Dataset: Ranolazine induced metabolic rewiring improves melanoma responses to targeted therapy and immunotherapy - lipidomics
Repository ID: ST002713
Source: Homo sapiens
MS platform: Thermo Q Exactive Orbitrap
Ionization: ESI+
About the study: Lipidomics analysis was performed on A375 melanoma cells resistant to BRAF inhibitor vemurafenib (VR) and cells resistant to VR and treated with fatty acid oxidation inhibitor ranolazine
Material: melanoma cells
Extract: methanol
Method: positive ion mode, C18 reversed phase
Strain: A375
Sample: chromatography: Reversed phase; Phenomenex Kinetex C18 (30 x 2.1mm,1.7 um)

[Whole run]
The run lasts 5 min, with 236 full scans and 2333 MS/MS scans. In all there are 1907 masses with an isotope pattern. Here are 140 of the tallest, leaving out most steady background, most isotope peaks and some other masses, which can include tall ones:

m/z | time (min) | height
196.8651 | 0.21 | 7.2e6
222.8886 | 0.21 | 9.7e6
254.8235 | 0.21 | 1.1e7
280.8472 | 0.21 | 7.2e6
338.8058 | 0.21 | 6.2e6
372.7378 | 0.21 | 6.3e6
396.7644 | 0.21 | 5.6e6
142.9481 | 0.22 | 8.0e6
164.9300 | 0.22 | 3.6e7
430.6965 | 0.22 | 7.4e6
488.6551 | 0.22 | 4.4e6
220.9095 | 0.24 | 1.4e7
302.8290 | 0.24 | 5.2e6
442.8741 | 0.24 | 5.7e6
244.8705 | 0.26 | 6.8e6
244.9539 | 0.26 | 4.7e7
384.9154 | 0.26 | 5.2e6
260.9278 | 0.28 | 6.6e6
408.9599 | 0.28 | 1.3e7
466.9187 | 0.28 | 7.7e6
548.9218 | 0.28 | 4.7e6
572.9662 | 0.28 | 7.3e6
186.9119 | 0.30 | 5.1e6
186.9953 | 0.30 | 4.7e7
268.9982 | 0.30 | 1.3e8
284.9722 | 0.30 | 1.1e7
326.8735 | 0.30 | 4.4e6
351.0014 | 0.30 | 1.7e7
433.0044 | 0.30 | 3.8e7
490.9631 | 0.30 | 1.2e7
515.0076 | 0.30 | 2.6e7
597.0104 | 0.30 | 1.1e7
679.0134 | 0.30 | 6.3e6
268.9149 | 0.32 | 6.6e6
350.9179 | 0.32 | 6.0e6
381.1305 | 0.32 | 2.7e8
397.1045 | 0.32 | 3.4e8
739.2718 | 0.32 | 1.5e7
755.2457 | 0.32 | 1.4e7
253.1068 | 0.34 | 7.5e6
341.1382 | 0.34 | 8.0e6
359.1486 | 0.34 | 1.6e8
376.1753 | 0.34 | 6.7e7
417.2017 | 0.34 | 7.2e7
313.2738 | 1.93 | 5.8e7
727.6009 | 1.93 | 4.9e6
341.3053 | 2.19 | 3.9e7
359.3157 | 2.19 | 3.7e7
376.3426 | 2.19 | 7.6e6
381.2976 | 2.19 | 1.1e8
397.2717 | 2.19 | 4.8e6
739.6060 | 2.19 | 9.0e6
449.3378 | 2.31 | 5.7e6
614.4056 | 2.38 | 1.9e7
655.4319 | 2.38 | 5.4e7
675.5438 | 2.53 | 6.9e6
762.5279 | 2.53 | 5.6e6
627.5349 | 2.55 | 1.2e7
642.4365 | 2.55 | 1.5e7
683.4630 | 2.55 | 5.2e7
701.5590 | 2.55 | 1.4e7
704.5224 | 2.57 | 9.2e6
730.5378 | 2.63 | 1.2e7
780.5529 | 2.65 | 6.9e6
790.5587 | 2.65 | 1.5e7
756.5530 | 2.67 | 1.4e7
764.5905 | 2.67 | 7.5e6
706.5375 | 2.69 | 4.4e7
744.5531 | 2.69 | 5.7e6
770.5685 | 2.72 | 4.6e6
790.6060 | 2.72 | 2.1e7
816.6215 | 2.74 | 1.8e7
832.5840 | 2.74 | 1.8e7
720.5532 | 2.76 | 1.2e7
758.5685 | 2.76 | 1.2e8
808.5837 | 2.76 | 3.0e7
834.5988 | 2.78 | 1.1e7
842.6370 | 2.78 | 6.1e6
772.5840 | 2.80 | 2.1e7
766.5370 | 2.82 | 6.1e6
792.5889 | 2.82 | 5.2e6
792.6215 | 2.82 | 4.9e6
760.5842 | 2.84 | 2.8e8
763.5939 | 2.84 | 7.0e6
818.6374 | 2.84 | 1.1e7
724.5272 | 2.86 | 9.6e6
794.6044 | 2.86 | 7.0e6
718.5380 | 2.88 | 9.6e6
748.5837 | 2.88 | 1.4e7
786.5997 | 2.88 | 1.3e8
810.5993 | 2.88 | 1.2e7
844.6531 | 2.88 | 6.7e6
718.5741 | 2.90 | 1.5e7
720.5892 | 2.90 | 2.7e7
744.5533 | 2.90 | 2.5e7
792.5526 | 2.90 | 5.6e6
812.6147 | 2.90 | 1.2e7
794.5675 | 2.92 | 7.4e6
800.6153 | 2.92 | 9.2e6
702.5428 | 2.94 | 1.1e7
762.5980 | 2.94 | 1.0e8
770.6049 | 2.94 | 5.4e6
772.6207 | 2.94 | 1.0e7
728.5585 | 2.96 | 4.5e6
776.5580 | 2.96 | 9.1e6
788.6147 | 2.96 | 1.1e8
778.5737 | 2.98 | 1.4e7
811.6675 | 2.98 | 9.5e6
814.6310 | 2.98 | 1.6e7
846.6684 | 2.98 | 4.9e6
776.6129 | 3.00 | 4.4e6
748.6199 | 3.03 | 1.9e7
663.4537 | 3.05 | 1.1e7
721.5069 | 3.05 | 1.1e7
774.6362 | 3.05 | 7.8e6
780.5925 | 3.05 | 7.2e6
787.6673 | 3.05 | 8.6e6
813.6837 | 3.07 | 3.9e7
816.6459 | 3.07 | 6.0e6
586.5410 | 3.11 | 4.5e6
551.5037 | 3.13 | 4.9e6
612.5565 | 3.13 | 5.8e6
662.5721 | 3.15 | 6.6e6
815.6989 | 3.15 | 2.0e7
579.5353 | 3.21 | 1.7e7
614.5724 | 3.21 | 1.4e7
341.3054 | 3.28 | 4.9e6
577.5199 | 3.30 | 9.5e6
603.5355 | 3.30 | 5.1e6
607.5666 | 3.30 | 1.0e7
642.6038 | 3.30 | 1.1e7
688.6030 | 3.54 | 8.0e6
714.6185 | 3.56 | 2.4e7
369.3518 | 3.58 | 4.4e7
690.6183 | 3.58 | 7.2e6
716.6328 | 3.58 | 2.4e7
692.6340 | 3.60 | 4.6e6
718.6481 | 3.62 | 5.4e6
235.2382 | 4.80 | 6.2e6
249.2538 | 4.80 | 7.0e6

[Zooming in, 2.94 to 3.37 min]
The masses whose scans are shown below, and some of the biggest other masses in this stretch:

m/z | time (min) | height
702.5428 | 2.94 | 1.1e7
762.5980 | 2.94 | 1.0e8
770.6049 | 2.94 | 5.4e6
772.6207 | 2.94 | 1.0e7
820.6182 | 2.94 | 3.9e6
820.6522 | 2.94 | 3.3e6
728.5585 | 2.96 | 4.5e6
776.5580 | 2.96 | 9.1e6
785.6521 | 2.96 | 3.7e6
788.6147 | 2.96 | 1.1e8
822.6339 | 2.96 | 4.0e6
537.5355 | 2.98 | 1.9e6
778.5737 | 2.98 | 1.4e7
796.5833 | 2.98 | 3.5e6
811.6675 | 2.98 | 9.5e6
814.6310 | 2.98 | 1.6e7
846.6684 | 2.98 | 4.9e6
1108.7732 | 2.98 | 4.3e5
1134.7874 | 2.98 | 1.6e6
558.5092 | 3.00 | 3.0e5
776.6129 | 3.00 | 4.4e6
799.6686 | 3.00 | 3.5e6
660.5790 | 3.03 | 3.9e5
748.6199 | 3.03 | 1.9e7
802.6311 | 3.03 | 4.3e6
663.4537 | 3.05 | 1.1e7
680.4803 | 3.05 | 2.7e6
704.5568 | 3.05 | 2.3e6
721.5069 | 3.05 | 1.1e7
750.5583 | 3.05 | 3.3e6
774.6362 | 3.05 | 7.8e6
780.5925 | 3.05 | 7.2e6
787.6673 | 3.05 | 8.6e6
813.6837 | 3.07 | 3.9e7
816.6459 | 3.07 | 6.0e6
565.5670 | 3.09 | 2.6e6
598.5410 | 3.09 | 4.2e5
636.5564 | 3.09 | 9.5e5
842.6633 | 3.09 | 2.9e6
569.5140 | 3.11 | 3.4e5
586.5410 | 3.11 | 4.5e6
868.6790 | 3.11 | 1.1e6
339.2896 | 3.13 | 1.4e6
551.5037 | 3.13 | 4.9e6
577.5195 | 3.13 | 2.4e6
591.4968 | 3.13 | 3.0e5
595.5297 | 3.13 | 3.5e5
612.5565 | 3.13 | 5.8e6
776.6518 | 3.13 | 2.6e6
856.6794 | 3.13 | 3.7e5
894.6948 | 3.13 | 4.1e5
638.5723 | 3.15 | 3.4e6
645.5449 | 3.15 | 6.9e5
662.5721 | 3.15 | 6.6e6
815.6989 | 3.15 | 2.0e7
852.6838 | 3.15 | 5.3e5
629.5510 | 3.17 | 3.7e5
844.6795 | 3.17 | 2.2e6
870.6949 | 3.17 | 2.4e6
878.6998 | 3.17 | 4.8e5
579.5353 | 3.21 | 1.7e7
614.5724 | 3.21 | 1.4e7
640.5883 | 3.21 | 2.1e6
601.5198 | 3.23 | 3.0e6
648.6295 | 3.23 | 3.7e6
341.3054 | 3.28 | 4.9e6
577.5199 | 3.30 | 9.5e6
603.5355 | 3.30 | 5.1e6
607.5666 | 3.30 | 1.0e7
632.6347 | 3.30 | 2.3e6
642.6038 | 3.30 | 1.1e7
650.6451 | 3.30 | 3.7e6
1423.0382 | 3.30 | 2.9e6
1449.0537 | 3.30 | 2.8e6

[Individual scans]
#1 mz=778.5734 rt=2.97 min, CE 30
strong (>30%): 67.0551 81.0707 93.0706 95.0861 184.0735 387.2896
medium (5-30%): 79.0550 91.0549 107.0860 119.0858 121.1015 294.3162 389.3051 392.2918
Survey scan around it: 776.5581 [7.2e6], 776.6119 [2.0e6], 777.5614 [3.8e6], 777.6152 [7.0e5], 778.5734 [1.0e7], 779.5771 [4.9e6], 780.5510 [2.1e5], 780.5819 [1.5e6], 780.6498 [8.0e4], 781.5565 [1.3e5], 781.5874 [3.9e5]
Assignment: Assigned product ions: 184.0735 C5H15NO4P+, 95.0861 C7H11+, 93.0706 C7H9+, 67.0551 C5H7+. Ion formula C45H81NO7P+; adduct and structure open. Confidence 1.00. Likely class: Glycerophospholipids.

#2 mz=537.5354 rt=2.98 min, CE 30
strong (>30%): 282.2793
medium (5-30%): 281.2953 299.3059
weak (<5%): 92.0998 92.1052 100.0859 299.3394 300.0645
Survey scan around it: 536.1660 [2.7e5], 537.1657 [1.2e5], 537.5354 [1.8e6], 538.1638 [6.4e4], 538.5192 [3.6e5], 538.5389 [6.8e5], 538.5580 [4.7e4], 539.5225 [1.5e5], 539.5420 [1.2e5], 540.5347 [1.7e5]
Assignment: Ion formula probably C34H69N2O2+. A better scan would help confirm this.

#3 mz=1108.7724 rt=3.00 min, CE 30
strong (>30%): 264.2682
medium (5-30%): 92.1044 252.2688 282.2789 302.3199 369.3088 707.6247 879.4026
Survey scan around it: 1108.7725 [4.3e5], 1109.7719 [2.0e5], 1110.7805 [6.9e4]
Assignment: Ion formula probably C58H110NO18+.

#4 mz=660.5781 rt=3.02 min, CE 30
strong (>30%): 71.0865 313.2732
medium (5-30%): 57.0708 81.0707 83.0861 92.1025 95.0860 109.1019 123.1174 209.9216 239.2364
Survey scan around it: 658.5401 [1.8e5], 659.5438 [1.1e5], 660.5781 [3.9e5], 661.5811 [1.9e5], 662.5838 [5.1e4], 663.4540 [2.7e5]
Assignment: Fragments: 95.0860 C7H11+, 83.0861 C6H11+, 71.0865 C5H11+, 57.0708 C4H9+. Likely formula C38H74O7 ([M+NH4]+, ion C38H78NO7+).

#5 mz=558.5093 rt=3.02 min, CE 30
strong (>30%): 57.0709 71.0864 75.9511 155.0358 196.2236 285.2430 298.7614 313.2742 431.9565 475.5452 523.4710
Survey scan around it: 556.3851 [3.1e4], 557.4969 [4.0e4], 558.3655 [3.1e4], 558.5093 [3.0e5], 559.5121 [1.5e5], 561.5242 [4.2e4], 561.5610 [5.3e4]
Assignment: Assigned product ions: 285.2430 C17H33O3+, 71.0864 C5H11+, 57.0709 C4H9+. Ion formula probably C33H68NO5+.

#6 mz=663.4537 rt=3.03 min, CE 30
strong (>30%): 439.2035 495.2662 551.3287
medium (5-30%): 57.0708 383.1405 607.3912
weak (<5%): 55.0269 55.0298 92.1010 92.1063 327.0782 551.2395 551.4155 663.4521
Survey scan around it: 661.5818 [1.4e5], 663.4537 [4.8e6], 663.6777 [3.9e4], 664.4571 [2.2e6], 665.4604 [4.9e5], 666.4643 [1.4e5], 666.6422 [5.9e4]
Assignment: Ion formula C42H64O4P+; adduct and structure open. A better scan would help confirm this.

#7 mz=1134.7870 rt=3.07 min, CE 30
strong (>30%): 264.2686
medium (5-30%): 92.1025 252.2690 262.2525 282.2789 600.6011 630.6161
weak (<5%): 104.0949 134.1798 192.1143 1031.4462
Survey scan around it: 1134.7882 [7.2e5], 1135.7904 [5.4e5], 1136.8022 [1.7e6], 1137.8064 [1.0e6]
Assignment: Ion formula C60H112NO18+; adduct and structure open. A better scan would help confirm this.

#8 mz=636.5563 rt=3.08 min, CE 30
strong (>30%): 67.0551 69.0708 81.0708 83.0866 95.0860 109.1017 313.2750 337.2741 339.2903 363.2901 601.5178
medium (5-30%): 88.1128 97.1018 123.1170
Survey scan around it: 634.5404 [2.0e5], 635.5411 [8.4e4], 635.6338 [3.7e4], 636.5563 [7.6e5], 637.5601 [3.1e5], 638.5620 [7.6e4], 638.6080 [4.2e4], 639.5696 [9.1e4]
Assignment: Ion formula C39H74NO5+; adduct and structure open. A better scan would help confirm this. Confidence 0.98.

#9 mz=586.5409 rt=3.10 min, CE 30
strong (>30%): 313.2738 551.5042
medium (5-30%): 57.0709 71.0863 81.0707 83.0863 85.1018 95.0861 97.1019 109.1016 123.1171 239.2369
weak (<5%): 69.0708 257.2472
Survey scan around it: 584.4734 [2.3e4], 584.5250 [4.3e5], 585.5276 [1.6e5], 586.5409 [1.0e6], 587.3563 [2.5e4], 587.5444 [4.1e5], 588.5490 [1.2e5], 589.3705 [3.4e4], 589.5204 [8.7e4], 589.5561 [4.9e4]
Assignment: Assigned product ions: 95.0861 C7H11+, 85.1018 C6H13+, 71.0863 C5H11+, 57.0709 C4H9+. The fragments point to diacylglycerol: DG 16:0_16:0, C35H68O5, [M+NH4]+.

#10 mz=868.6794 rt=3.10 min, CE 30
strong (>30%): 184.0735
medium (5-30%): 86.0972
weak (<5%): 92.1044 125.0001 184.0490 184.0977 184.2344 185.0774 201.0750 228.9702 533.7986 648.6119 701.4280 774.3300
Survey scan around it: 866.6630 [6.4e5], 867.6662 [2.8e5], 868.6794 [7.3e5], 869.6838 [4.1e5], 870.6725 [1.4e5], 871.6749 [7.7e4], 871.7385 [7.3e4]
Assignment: Fragments: 184.0735 C5H15NO4P+, 86.0972 C5H12N+. Level 3: PC 42:3 | C50H94NO8P | [M+H]+.

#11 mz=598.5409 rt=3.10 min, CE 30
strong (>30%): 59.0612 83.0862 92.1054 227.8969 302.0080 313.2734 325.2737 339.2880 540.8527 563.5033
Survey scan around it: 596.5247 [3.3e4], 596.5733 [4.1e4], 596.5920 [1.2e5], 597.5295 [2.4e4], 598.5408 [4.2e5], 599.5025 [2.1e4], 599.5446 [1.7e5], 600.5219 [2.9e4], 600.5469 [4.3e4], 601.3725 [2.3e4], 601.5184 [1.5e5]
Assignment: Level 3: DG 16:0_17:1 | C36H68O5 | [M+NH4]+. Chain lengths come from the fragments; sn-positions and double-bond positions are open.

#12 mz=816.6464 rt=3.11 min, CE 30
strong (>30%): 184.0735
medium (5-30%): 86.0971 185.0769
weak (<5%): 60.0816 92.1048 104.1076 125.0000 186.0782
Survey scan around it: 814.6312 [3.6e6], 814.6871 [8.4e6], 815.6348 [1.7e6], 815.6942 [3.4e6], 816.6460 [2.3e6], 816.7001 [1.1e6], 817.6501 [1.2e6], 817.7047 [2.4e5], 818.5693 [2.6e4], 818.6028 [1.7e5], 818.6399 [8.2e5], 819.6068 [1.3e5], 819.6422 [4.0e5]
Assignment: Assigned product ions: 184.0735 C5H15NO4P+, 86.0971 C5H12N+. [M+H]+ of PC 38:1, C46H90NO8P (rule-based lipid annotation). Only the total of carbons and double bonds is known.

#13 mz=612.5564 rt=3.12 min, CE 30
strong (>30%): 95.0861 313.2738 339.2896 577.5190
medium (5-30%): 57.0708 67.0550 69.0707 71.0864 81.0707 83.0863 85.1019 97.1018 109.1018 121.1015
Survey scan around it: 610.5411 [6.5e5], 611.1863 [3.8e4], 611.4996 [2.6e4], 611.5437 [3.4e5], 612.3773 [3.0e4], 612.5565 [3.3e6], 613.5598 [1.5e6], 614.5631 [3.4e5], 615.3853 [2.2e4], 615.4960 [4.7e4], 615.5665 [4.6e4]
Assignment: Assigned product ions: 95.0861 C7H11+, 83.0863 C6H11+. DG 16:0_18:1, C37H70O5, [M+NH4]+; diacylglycerol by its class-specific fragments.

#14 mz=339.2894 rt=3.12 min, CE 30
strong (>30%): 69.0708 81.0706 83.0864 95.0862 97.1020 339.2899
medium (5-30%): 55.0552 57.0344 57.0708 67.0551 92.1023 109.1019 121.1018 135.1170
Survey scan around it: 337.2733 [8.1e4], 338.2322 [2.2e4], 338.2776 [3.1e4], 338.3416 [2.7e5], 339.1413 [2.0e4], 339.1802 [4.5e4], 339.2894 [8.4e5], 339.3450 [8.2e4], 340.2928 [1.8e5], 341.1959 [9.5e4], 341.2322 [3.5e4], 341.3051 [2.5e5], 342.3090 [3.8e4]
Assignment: Peaks explained: 109.1019 C8H13+, 97.1020 C7H13+, 95.0862 C7H11+, 83.0864 C6H11+, 81.0706 C6H9+, 69.0708 C5H9+. Ion formula C21H39O3+; adduct and structure open. May be an in-source fragment. Confidence 1.00.

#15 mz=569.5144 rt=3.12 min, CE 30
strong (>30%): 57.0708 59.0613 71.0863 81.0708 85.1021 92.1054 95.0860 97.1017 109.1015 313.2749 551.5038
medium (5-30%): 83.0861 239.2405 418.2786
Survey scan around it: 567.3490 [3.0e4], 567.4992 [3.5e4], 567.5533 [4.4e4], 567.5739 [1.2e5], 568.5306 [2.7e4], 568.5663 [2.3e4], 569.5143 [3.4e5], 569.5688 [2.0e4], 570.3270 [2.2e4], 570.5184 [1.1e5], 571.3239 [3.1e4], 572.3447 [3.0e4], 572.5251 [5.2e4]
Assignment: Appears at about the same time as scan 9, and the two masses fit one molecule, C35H68O5, as [M+NH4]+ there and [M+H]+ here. The ion is then C35H69O5+.

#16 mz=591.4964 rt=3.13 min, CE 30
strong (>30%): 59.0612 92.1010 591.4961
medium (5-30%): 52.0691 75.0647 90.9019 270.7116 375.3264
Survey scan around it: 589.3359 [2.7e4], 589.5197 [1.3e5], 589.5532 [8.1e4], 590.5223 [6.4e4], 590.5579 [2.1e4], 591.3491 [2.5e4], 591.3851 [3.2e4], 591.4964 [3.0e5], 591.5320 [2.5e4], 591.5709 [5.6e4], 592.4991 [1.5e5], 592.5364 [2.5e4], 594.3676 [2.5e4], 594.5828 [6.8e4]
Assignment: Appears at about the same time as scan 9, and the two masses fit one molecule, C35H68O5, as [M+NH4]+ there and [M+Na]+ here. The ion is then C35H68NaO5+.

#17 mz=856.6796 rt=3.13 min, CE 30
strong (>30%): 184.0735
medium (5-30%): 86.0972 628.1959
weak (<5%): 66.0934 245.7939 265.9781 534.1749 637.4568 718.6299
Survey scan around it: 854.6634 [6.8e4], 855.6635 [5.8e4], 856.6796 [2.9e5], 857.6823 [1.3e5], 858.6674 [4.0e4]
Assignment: Assigned ions: 718.6299 C45H85NO3P+, 184.0735 C5H15NO4P+, 86.0972 C5H12N+. Ion formula C49H95NO8P+; adduct and structure open. Confidence 0.95.

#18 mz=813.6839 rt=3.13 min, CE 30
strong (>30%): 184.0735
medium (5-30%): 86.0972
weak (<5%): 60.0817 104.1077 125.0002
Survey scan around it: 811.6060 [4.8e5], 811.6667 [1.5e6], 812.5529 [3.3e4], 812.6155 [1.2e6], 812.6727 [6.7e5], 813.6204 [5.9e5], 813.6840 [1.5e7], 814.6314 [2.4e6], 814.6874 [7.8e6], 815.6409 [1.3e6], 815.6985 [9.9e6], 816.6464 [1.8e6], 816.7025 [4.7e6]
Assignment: Assigned product ions: 184.0735 C5H15NO4P+, 86.0972 C5H12N+. Level 3: SM 42:2;O2 | C47H93N2O6P | [M+H]+.

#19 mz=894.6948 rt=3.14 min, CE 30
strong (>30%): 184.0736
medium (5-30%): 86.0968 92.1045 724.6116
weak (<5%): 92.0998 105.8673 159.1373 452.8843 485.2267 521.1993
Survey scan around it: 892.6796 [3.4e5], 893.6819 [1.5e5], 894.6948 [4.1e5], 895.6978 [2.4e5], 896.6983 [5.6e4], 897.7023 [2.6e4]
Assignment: Assigned ions: 184.0736 C5H15NO4P+, 86.0968 C5H12N+. Lipid: PC 44:4 (C52H96NO8P, [M+H]+).

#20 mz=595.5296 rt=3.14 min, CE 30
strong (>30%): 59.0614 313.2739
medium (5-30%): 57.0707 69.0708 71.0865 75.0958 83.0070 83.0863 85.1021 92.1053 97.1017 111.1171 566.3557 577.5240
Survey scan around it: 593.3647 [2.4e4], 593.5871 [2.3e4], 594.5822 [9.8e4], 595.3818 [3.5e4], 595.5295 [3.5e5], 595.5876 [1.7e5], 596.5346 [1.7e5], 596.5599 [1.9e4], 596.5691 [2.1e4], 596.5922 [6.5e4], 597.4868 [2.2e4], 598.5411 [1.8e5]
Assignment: Comes out with scan 13, and the two masses fit one molecule, C37H70O5, as [M+NH4]+ there and [M+H]+ here. So this ion is probably C37H71O5+.

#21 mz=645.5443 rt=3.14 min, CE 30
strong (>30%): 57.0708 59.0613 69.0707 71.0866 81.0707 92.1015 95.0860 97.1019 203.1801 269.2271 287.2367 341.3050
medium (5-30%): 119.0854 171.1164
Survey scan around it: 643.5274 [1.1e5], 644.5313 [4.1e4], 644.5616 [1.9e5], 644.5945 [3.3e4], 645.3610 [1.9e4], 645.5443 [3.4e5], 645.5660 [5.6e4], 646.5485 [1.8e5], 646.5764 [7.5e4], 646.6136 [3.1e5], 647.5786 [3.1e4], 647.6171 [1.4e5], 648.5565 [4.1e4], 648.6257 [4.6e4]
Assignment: Ion formula probably C39H74NaO5+.

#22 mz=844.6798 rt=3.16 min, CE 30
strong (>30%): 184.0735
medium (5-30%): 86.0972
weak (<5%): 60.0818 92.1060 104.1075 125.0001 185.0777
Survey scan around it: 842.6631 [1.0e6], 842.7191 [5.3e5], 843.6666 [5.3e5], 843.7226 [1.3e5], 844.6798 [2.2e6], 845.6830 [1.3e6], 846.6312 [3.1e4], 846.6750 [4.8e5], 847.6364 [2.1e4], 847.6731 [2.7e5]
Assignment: Level 3: PC 40:1 | C48H94NO8P | [M+H]+.

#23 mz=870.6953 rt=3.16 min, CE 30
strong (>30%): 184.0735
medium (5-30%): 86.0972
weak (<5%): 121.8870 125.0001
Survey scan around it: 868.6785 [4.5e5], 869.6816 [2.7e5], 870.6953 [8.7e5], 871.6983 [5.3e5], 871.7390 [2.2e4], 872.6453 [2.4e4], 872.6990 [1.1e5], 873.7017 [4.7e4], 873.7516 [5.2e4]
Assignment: Assigned ions: 184.0735 C5H15NO4P+, 86.0972 C5H12N+. Likely formula C50H96NO8P ([M+H]+, ion C50H97NO8P+). Confidence 0.98.

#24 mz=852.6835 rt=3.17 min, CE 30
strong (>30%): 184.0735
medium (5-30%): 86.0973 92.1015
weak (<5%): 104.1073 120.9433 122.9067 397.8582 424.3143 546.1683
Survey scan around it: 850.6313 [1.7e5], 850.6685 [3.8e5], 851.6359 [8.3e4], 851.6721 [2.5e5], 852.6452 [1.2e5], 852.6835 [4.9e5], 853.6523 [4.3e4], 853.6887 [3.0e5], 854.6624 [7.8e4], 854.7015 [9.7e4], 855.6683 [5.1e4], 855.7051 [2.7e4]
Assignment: Ion formula probably C48H96NNaO7P+. Another ion of the same compound would help confirm this. Confidence 0.85.

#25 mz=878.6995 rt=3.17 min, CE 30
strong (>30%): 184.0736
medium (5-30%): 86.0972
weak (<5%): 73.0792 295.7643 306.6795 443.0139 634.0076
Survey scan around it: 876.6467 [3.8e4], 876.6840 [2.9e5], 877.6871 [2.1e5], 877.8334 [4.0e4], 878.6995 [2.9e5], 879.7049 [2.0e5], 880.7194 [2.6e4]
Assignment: Level 3: PC O-44:5 | C52H96NO7P | [M+H]+.

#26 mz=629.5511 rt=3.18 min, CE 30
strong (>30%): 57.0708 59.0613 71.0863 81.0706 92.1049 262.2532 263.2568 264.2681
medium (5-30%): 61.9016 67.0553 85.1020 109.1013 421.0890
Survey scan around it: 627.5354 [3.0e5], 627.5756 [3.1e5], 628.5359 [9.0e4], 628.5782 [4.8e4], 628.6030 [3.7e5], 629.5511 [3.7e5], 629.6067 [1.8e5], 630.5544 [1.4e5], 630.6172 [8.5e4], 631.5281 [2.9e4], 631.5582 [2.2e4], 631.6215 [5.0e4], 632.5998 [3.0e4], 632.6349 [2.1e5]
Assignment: Fragments with one fitting formula: 109.1013 C8H13+, 81.0706 C6H9+, 71.0863 C5H11+, 59.0613 C2H7N2+, 57.0708 C4H9+. No confident formula. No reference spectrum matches.

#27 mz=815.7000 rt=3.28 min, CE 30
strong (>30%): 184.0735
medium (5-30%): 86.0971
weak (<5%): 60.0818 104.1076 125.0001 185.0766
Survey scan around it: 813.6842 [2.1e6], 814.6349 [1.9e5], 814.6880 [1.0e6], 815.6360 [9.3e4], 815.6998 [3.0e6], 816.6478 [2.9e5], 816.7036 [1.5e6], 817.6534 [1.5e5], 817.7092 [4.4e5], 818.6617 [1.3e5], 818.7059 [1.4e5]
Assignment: Peaks explained: 184.0735 C5H15NO4P+, 86.0971 C5H12N+. SM 42:1;O2, C47H95N2O6P, [M+H]+; sphingomyelin by its class-specific fragments. Only the total of carbons and double bonds is known.

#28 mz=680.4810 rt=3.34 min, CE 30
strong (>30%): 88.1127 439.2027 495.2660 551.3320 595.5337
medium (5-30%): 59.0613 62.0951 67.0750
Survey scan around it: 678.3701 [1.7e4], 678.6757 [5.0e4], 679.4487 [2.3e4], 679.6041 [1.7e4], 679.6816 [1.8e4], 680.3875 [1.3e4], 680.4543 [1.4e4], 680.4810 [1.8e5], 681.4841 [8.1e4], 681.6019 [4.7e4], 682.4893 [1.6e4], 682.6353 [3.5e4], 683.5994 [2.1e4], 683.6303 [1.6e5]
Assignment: Ion formula C42H67NO4P+; adduct and structure open. Another ion of the same compound would help confirm this.

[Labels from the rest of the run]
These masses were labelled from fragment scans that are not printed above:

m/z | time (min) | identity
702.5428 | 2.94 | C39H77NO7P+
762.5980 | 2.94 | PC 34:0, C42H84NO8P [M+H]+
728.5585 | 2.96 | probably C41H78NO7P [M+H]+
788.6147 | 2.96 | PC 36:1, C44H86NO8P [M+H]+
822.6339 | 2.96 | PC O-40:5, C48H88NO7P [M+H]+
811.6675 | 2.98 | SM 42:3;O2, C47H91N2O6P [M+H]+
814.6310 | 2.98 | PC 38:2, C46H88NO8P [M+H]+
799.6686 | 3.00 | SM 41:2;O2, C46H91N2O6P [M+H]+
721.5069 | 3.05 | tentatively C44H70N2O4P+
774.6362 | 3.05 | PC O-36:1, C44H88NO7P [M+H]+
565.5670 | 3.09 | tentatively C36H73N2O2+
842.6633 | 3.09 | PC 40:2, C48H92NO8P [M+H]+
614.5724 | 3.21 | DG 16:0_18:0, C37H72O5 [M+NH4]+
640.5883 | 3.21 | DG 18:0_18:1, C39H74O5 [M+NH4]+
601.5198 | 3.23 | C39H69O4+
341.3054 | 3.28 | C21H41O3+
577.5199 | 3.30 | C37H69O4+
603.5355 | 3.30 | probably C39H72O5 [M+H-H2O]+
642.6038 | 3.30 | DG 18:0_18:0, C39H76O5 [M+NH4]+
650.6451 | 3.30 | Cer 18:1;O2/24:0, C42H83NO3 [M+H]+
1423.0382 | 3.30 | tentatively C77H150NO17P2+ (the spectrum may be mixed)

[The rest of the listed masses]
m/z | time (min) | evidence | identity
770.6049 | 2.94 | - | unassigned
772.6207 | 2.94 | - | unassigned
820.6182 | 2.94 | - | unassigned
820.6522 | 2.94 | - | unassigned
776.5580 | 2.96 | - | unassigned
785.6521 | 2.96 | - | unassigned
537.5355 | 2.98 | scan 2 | tentatively C34H69N2O2+
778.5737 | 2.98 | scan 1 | C45H81NO7P+
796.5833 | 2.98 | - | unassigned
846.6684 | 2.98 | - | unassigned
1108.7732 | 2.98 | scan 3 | tentatively C58H110NO18+
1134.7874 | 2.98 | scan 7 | probably C60H112NO18+
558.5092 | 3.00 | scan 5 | tentatively C33H68NO5+
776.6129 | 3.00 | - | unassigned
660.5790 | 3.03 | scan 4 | probably C38H74O7 [M+NH4]+
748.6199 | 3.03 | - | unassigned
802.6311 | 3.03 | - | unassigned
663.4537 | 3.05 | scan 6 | probably C42H64O4P+
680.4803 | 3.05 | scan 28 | probably C42H67NO4P+
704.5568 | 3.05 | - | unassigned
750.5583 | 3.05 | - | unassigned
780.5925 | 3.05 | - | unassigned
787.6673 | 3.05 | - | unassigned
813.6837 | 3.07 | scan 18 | SM 42:2;O2, C47H93N2O6P [M+H]+
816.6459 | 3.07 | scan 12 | PC 38:1, C46H90NO8P [M+H]+
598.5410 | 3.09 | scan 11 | DG 16:0_17:1, C36H68O5 [M+NH4]+
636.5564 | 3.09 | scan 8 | probably C39H74NO5+
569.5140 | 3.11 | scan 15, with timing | probably [M+H]+ of the molecule that gives 586.5410 (DG 16:0_16:0)
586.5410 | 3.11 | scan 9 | DG 16:0_16:0, C35H68O5 [M+NH4]+
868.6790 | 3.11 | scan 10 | PC 42:3, C50H94NO8P [M+H]+
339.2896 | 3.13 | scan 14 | C21H39O3+
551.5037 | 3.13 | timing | probably [M+H-H2O]+ of the molecule that gives 586.5410 (DG 16:0_16:0)
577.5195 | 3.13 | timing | probably [M+H-H2O]+ of the molecule that gives 612.5565 (DG 16:0_18:1)
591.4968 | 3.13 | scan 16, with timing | probably [M+Na]+ of the molecule that gives 586.5410 (DG 16:0_16:0)
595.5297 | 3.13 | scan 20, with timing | probably [M+H]+ of the molecule that gives 612.5565 (DG 16:0_18:1)
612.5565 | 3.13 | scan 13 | DG 16:0_18:1, C37H70O5 [M+NH4]+
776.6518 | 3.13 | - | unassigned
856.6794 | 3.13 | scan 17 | C49H95NO8P+
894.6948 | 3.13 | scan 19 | PC 44:4, C52H96NO8P [M+H]+
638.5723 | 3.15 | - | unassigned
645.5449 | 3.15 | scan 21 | tentatively C39H74NaO5+
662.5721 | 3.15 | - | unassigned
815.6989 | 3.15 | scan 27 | SM 42:1;O2, C47H95N2O6P [M+H]+
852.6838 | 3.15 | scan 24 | tentatively C48H96NNaO7P+
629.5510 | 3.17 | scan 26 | unassigned
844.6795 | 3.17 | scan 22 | PC 40:1, C48H94NO8P [M+H]+
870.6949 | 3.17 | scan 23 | probably C50H96NO8P [M+H]+
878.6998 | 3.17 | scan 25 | PC O-44:5, C52H96NO7P [M+H]+
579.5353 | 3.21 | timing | probably [M+H-H2O]+ of the molecule that gives 614.5724 (DG 16:0_18:0)
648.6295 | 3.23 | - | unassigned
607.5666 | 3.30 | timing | probably [M+H-H2O]+ of the molecule that gives 642.6038 (DG 18:0_18:0)
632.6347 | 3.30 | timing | probably [M+H-H2O]+ of the molecule that gives 650.6451 (Cer 18:1;O2/24:0)
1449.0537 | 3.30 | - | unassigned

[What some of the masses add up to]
- At 3.11 min, 4 masses probably come from one molecule, DG 16:0_16:0 (C35H68O5): 586.5410 [M+NH4]+, 569.5140 [M+H]+, 591.4968 [M+Na]+ and 551.5037 [M+H-H2O]+.
- At 3.13 min, 3 masses probably come from one molecule, DG 16:0_18:1 (C37H70O5): 612.5565 [M+NH4]+, 595.5297 [M+H]+ and 577.5195 [M+H-H2O]+.
- At 3.21 min, 2 masses probably come from one molecule, DG 16:0_18:0 (C37H72O5): 614.5724 [M+NH4]+ and 579.5353 [M+H-H2O]+.
- At 3.30 min, 2 masses probably come from one molecule, DG 18:0_18:0 (C39H76O5): 642.6038 [M+NH4]+ and 607.5666 [M+H-H2O]+.
- At 3.30 min, 2 masses probably come from one molecule, Cer 18:1;O2/24:0 (C42H83NO3): 650.6451 [M+H]+ and 632.6347 [M+H-H2O]+.